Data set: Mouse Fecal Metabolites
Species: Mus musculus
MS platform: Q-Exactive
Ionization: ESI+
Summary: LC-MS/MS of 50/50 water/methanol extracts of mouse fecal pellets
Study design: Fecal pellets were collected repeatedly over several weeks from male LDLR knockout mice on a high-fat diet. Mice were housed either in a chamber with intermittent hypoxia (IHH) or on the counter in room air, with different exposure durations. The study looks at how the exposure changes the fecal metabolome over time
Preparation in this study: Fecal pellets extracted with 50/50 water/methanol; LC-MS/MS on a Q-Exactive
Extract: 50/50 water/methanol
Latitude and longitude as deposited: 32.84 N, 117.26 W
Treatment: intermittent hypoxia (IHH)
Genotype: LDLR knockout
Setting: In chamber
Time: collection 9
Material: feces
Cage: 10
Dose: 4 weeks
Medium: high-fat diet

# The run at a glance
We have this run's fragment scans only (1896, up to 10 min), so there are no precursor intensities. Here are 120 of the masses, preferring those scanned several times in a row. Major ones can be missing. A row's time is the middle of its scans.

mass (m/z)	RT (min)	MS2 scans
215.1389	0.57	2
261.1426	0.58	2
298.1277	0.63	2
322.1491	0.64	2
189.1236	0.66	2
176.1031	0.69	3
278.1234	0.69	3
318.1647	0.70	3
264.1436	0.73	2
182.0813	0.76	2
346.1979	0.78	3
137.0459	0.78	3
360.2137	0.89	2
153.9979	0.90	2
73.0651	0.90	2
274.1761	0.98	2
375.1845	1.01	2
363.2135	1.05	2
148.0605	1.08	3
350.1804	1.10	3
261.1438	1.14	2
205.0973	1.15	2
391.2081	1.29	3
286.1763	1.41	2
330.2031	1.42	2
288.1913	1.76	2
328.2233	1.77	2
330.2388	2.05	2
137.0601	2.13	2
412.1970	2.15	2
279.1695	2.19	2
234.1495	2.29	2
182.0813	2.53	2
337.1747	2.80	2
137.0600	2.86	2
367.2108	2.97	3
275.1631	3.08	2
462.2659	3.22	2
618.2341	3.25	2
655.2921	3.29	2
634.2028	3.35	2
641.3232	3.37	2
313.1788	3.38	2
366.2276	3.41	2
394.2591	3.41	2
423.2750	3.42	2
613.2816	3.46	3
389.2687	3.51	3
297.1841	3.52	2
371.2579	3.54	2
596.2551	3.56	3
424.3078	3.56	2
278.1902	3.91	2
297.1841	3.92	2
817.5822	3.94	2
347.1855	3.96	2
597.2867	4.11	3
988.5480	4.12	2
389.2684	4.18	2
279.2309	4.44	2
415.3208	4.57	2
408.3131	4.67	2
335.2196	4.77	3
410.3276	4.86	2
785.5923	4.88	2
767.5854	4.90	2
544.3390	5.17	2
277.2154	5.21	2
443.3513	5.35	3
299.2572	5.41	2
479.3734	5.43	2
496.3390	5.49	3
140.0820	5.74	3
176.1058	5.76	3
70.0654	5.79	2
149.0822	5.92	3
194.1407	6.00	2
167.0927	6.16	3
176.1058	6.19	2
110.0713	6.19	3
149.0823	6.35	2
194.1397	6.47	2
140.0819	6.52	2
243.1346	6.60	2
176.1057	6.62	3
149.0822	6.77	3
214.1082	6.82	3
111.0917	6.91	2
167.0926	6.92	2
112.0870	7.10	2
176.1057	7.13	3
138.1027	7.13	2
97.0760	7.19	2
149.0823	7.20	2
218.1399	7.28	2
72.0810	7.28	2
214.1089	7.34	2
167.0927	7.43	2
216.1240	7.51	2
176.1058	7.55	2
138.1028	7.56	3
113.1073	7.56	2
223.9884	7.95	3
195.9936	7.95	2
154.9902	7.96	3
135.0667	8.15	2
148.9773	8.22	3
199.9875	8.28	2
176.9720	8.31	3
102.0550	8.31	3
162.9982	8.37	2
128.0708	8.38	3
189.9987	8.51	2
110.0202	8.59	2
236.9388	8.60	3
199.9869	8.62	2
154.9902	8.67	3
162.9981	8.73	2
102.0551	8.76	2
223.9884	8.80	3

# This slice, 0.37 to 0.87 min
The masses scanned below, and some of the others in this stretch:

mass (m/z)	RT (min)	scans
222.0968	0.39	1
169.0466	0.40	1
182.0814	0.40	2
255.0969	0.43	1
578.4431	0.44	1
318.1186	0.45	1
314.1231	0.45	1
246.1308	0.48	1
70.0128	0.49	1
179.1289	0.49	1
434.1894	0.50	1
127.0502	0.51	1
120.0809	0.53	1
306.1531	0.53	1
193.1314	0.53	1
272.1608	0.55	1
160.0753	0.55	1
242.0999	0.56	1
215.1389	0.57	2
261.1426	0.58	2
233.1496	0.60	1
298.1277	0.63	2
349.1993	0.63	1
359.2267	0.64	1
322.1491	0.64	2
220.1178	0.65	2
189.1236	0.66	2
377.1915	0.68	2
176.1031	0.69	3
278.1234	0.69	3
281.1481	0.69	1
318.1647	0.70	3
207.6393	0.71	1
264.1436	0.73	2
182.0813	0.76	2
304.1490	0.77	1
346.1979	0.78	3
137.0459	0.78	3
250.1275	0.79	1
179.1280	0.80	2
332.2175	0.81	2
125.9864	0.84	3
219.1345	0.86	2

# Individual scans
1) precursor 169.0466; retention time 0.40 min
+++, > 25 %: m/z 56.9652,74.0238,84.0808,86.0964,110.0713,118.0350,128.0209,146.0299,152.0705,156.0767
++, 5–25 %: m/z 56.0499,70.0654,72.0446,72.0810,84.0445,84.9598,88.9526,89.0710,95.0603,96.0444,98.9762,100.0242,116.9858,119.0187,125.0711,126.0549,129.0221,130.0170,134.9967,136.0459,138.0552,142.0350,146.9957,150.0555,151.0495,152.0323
Losses from the precursor: HCN to 142.0350. Fragments with one fitting formula: 95.0603 C5H7N2+.

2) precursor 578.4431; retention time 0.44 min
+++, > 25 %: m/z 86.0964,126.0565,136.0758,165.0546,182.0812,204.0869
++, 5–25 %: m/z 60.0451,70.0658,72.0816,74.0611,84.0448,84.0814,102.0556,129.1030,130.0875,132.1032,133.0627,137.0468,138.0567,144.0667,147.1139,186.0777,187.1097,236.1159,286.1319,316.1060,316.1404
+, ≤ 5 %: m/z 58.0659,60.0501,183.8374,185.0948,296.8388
Fragments with one fitting formula: 129.1030 C6H13N2O+, 102.0556 C4H8NO2+, 86.0964 C5H12N+, 84.0814 C5H10N+, 84.0448 C4H6NO+, 74.0611 C3H8NO+, 72.0816 C4H10N+, 70.0658 C4H8N+, 60.0451 C2H6NO+. Often a marker: 86.0964 (leucine or isoleucine immonium), 70.0658 (proline immonium); isomers are possible.

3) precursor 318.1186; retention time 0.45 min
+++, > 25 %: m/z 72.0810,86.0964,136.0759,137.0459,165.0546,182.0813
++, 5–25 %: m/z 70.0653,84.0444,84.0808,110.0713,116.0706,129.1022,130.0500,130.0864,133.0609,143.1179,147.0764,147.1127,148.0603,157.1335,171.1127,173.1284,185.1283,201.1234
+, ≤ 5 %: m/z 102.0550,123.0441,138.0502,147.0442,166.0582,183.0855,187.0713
Fragments with one fitting formula: 147.1127 C6H15N2O2+, 130.0500 C5H8NO3+, 116.0706 C5H10NO2+, 86.0964 C5H12N+, 84.0808 C5H10N+, 84.0444 C4H6NO+, 72.0810 C4H10N+, 70.0653 C4H8N+. Often a marker: 86.0964 (leucine or isoleucine immonium); isomers are possible.

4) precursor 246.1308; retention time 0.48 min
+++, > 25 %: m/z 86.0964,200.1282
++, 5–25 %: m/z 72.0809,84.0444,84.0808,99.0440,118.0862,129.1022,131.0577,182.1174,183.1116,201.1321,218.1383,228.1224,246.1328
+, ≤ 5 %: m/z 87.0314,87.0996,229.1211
Fragments with one fitting formula: 118.0862 C5H12NO2+, 86.0964 C5H12N+, 84.0808 C5H10N+, 72.0809 C4H10N+. Often a marker: 86.0964 (leucine or isoleucine immonium); isomers are possible.

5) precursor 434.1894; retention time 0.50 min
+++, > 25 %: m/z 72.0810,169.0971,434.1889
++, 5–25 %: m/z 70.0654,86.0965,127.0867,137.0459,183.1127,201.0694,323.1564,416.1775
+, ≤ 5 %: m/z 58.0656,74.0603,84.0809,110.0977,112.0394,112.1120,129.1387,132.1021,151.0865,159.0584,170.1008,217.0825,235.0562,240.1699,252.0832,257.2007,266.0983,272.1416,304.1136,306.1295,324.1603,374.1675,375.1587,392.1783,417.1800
C17H32N5O4S2+; most likely C17H31N5O4S2 as [M+H]+. No structure assigned. Likely class: Carboxylic acids and derivatives.
Fragment ions: 434.1889 C17H32N5O4S2+ (precursor); 416.1775 C17H30N5O3S2+ (H2O lost); 392.1783 C15H30N5O3S2+ (C2H2O lost); 374.1675 C15H28N5O2S2+ (C2H4O2 lost); 323.1564 C12H27N4O2S2+; 306.1295 C12H24N3O2S2+; 272.1416 C12H22N3O2S+; 266.0983 C9H20N3O2S2+; 240.1699 C12H22N3O2+; 217.0825 C9H17N2S2+; 183.1127 C9H15N2O2+; 169.0971 C8H13N2O2+; 159.0584 C6H11N2OS+; 151.0865 C8H11N2O+; 132.1021 C6H14NO2+; 129.1387 C7H17N2+; 127.0867 C6H11N2O+; 112.1120 C7H14N+; 112.0394 C5H6NO2+; 86.0965 C5H12N+; 84.0809 C5H10N+; 74.0603 C3H8NO+; 72.0810 C4H10N+; 70.0654 C4H8N+; 58.0656 C3H8N+

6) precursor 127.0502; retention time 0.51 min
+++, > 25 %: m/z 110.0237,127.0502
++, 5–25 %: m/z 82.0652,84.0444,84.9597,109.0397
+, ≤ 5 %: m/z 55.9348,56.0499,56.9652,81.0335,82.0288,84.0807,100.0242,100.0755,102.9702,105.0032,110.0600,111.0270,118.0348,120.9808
Likely Thymine, Cc1cnc(O)nc1O (C5H6N2O2, [M+H]+). Likely class: Diazines.
Structure candidates for C5H6N2O2 [M+H]+, most likely first: Thymine, Cc1cnc(O)nc1O, p=0.86; other, p=0.14
Fragment ions: 127.0502 C5H7N2O2+ (precursor); 110.0237 C5H4NO2+ (NH3 lost); 109.0397 C5H5N2O+ (H2O lost); 84.0444 C4H6NO+ (HNCO lost); 82.0288 C4H4NO+ (CH3NO lost); 56.0499 C3H6N+ (C2HNO2 lost)

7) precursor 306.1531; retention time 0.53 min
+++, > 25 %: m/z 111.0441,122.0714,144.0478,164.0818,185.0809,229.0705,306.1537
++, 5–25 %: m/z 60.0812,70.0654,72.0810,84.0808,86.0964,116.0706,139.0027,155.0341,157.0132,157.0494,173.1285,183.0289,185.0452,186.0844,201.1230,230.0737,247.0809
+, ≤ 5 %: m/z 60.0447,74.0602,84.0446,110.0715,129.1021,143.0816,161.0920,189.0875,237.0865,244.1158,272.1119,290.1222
Best ion formula, uncertain: C13H24NO7+. This scan alone may not settle the call.
Fragment ions: 306.1537 C13H24NO7+ (precursor); 290.1222 C12H20NO7+ (CH4 lost); 272.1119 C12H18NO6+; 247.0809 C10H15O7+ (C3H9N lost); 229.0705 C10H13O6+; 185.0809 C9H13O4+; 157.0494 C7H9O4+; 157.0132 C6H5O5+; 155.0341 C7H7O4+; 116.0706 C5H10NO2+; 111.0441 C6H7O2+; 86.0964 C5H12N+; 84.0808 C5H10N+; 84.0446 C4H6NO+; 74.0602 C3H8NO+; 72.0810 C4H10N+; 70.0654 C4H8N+; 60.0812 C3H10N+; 60.0447 C2H6NO+

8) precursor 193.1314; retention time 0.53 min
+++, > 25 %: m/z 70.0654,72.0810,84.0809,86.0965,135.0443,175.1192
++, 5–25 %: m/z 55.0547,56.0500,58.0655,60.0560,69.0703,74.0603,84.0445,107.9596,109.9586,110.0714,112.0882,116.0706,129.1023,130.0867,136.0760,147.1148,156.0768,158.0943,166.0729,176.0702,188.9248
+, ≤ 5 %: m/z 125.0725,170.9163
C9H18N2NaO+; most likely C9H18N2O as [M+Na]+. No structure assigned. This ion alone may not settle the call.
Fragment ions: 129.1023 C6H13N2O+ (C3H5Na lost); 86.0965 C5H12N+; 84.0809 C5H10N+; 84.0445 C4H6NO+; 74.0603 C3H8NO+; 72.0810 C4H10N+; 70.0654 C4H8N+; 69.0703 C5H9+; 58.0655 C3H8N+; 56.0500 C3H6N+; 55.0547 C4H7+

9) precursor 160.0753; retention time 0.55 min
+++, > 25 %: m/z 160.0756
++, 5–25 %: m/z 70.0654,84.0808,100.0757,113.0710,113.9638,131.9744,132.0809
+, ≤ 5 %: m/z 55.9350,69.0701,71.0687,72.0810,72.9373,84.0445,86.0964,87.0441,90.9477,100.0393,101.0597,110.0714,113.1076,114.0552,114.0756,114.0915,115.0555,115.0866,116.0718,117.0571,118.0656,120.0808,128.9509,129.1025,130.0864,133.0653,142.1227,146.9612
Best ion formula, uncertain: C10H10NO+.

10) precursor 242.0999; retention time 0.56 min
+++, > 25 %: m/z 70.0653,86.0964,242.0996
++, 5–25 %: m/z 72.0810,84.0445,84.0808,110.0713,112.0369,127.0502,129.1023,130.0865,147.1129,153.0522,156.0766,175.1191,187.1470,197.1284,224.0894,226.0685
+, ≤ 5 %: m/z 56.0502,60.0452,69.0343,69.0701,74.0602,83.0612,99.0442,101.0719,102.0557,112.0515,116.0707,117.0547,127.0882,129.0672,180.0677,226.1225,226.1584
Likely pantothenic acid, CC(C)(CO)C(O)C(=O)NCCC(=O)O (C9H17NO5, [M+Na]+).
Structure candidates for C9H17NO5 [M+Na]+, most likely first: pantothenic acid, CC(C)(CO)C(O)C(=O)NCCC(=O)O, p=0.78; other, p=0.22
Fragment ions: 242.0996 C9H17NNaO5+ (precursor); 226.0685 C8H13NNaO5+ (CH4 lost); 224.0894 C9H15NNaO4+ (H2O lost); 153.0522 C6H10NaO3+ (C3H7NO2 lost); 130.0865 C6H12NO2+; 117.0547 C5H9O3+; 116.0707 C5H10NO2+; 112.0369 C3H7NNaO2+; 102.0557 C4H8NO2+; 99.0442 C5H7O2+; 86.0964 C5H12N+; 84.0808 C5H10N+; 84.0445 C4H6NO+; 74.0602 C3H8NO+; 72.0810 C4H10N+; 70.0653 C4H8N+; 69.0701 C5H9+; 69.0343 C4H5O+; 60.0452 C2H6NO+; 56.0502 C3H6N+

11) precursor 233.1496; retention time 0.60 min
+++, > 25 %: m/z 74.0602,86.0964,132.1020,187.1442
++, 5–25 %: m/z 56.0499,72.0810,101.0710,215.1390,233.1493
C10H21N2O4+; most likely C10H20N2O4 as [M+H]+. No structure assigned. Likely class: Carboxylic acids and derivatives.
Fragment ions: 233.1493 C10H21N2O4+ (precursor); 215.1390 C10H19N2O3+ (H2O lost); 187.1442 C9H19N2O2+ (CH2O2 lost); 132.1020 C6H14NO2+; 101.0710 C4H9N2O+; 86.0964 C5H12N+; 74.0602 C3H8NO+; 72.0810 C4H10N+; 56.0499 C3H6N+

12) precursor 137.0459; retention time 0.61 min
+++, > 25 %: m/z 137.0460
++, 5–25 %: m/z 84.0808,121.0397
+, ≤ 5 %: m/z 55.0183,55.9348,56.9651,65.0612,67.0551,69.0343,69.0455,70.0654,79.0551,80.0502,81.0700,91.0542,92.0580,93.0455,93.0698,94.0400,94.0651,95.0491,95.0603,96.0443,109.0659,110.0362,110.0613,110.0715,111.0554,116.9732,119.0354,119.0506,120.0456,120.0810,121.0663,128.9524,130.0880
C5H5N4O+; most likely C5H4N4O as [M+H]+. No structure assigned.

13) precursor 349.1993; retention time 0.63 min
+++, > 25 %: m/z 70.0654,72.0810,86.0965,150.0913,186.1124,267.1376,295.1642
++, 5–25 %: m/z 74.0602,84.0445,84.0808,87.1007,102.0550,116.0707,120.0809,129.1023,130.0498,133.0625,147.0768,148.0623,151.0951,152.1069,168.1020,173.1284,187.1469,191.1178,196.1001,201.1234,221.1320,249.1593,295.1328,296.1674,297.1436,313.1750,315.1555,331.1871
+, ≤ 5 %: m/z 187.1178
Best ion formula, uncertain: C15H29N2O7+. This scan alone may not settle the call.
Fragment ions: 331.1871 C15H27N2O6+ (H2O lost); 315.1555 C14H23N2O6+; 313.1750 C15H25N2O5+ (2 H2O lost); 297.1436 C14H21N2O5+; 295.1642 C15H23N2O4+ (3 H2O lost); 249.1593 C14H21N2O2+; 201.1234 C9H17N2O3+; 191.1178 C11H15N2O+; 187.1469 C14H19+; 186.1124 C9H16NO3+; 173.1284 C8H17N2O2+; 168.1020 C9H14NO2+; 152.1069 C9H14NO+; 150.0913 C9H12NO+; 147.0768 C5H11N2O3+; 130.0498 C5H8NO3+; 129.1023 C6H13N2O+; 120.0809 C8H10N+; 116.0707 C5H10NO2+; 102.0550 C4H8NO2+; 86.0965 C5H12N+; 84.0808 C5H10N+; 84.0445 C4H6NO+; 74.0602 C3H8NO+; 72.0810 C4H10N+; 70.0654 C4H8N+

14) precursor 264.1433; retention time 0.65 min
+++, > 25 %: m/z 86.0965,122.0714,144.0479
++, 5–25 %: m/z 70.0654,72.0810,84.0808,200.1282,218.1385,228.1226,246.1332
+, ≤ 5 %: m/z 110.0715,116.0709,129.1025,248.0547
Best ion formula, uncertain: C11H22NO6+.

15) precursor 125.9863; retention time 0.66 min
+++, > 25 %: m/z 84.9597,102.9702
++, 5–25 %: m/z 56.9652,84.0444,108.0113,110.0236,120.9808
Probably not a sample metabolite as such: calcium adduct ion, CaC3H4NO2+.

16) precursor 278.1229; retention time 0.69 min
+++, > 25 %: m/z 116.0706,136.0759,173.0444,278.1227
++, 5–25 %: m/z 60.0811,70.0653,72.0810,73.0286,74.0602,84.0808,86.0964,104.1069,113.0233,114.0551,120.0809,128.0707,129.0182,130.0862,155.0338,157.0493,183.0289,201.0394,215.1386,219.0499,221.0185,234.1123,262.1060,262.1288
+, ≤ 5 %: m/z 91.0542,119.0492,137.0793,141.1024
Best ion formula, uncertain: C11H20NO7+.
Fragment ions: 278.1227 C11H20NO7+ (precursor); 219.0499 C8H11O7+ (C3H9N lost); 201.0394 C8H9O6+; 183.0289 C8H7O5+; 173.0444 C7H9O5+; 157.0493 C7H9O4+; 136.0759 C8H10NO+; 130.0862 C6H12NO2+; 129.0182 C5H5O4+; 128.0707 C6H10NO2+; 120.0809 C8H10N+; 119.0492 C8H7O+; 116.0706 C5H10NO2+; 114.0551 C5H8NO2+; 113.0233 C5H5O3+; 104.1069 C5H14NO+; 91.0542 C7H7+; 86.0964 C5H12N+; 84.0808 C5H10N+; 74.0602 C3H8NO+; 73.0286 C3H5O2+; 72.0810 C4H10N+; 70.0653 C4H8N+; 60.0811 C3H10N+

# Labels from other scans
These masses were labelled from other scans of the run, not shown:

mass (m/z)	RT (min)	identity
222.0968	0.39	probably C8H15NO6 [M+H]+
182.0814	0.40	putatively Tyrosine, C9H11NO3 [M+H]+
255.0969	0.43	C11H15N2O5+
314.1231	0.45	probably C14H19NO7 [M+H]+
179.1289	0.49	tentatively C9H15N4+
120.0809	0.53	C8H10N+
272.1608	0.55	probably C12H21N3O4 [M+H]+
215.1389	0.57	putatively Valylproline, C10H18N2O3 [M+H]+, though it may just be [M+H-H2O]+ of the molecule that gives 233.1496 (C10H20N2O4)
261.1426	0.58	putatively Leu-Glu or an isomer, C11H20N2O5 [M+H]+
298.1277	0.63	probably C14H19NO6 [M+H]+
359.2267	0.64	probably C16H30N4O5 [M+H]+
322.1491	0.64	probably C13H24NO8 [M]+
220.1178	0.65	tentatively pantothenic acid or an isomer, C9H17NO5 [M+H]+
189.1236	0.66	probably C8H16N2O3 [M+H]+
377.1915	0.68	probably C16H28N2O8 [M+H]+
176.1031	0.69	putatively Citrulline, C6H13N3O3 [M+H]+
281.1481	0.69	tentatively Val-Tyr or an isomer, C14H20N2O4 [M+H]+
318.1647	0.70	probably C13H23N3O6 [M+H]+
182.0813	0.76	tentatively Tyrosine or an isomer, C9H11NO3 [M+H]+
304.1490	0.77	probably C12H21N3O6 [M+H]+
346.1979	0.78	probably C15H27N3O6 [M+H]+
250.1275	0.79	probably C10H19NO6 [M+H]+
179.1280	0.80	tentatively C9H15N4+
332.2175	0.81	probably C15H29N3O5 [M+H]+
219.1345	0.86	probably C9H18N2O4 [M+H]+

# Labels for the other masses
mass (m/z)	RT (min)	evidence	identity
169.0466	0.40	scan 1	not assigned
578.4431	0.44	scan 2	not assigned
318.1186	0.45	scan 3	not assigned
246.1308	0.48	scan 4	not assigned
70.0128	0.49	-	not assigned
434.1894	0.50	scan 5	probably C17H31N5O4S2 [M+H]+
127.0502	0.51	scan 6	likely Thymine, C5H6N2O2 [M+H]+
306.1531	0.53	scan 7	tentatively C13H24NO7+
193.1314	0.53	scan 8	probably C9H18N2O [M+Na]+
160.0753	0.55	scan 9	tentatively C10H10NO+
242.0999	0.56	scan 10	likely pantothenic acid, C9H17NO5 [M+Na]+
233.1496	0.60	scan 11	probably C10H20N2O4 [M+H]+
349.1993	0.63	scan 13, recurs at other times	tentatively C15H29N2O7+ (perhaps background, or a peak's tail)
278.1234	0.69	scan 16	tentatively C11H20NO7+
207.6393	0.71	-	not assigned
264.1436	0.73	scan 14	tentatively C11H22NO6+
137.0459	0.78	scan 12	probably C5H4N4O [M+H]+
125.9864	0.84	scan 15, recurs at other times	probably a calcium adduct ion (perhaps background, or a peak's tail)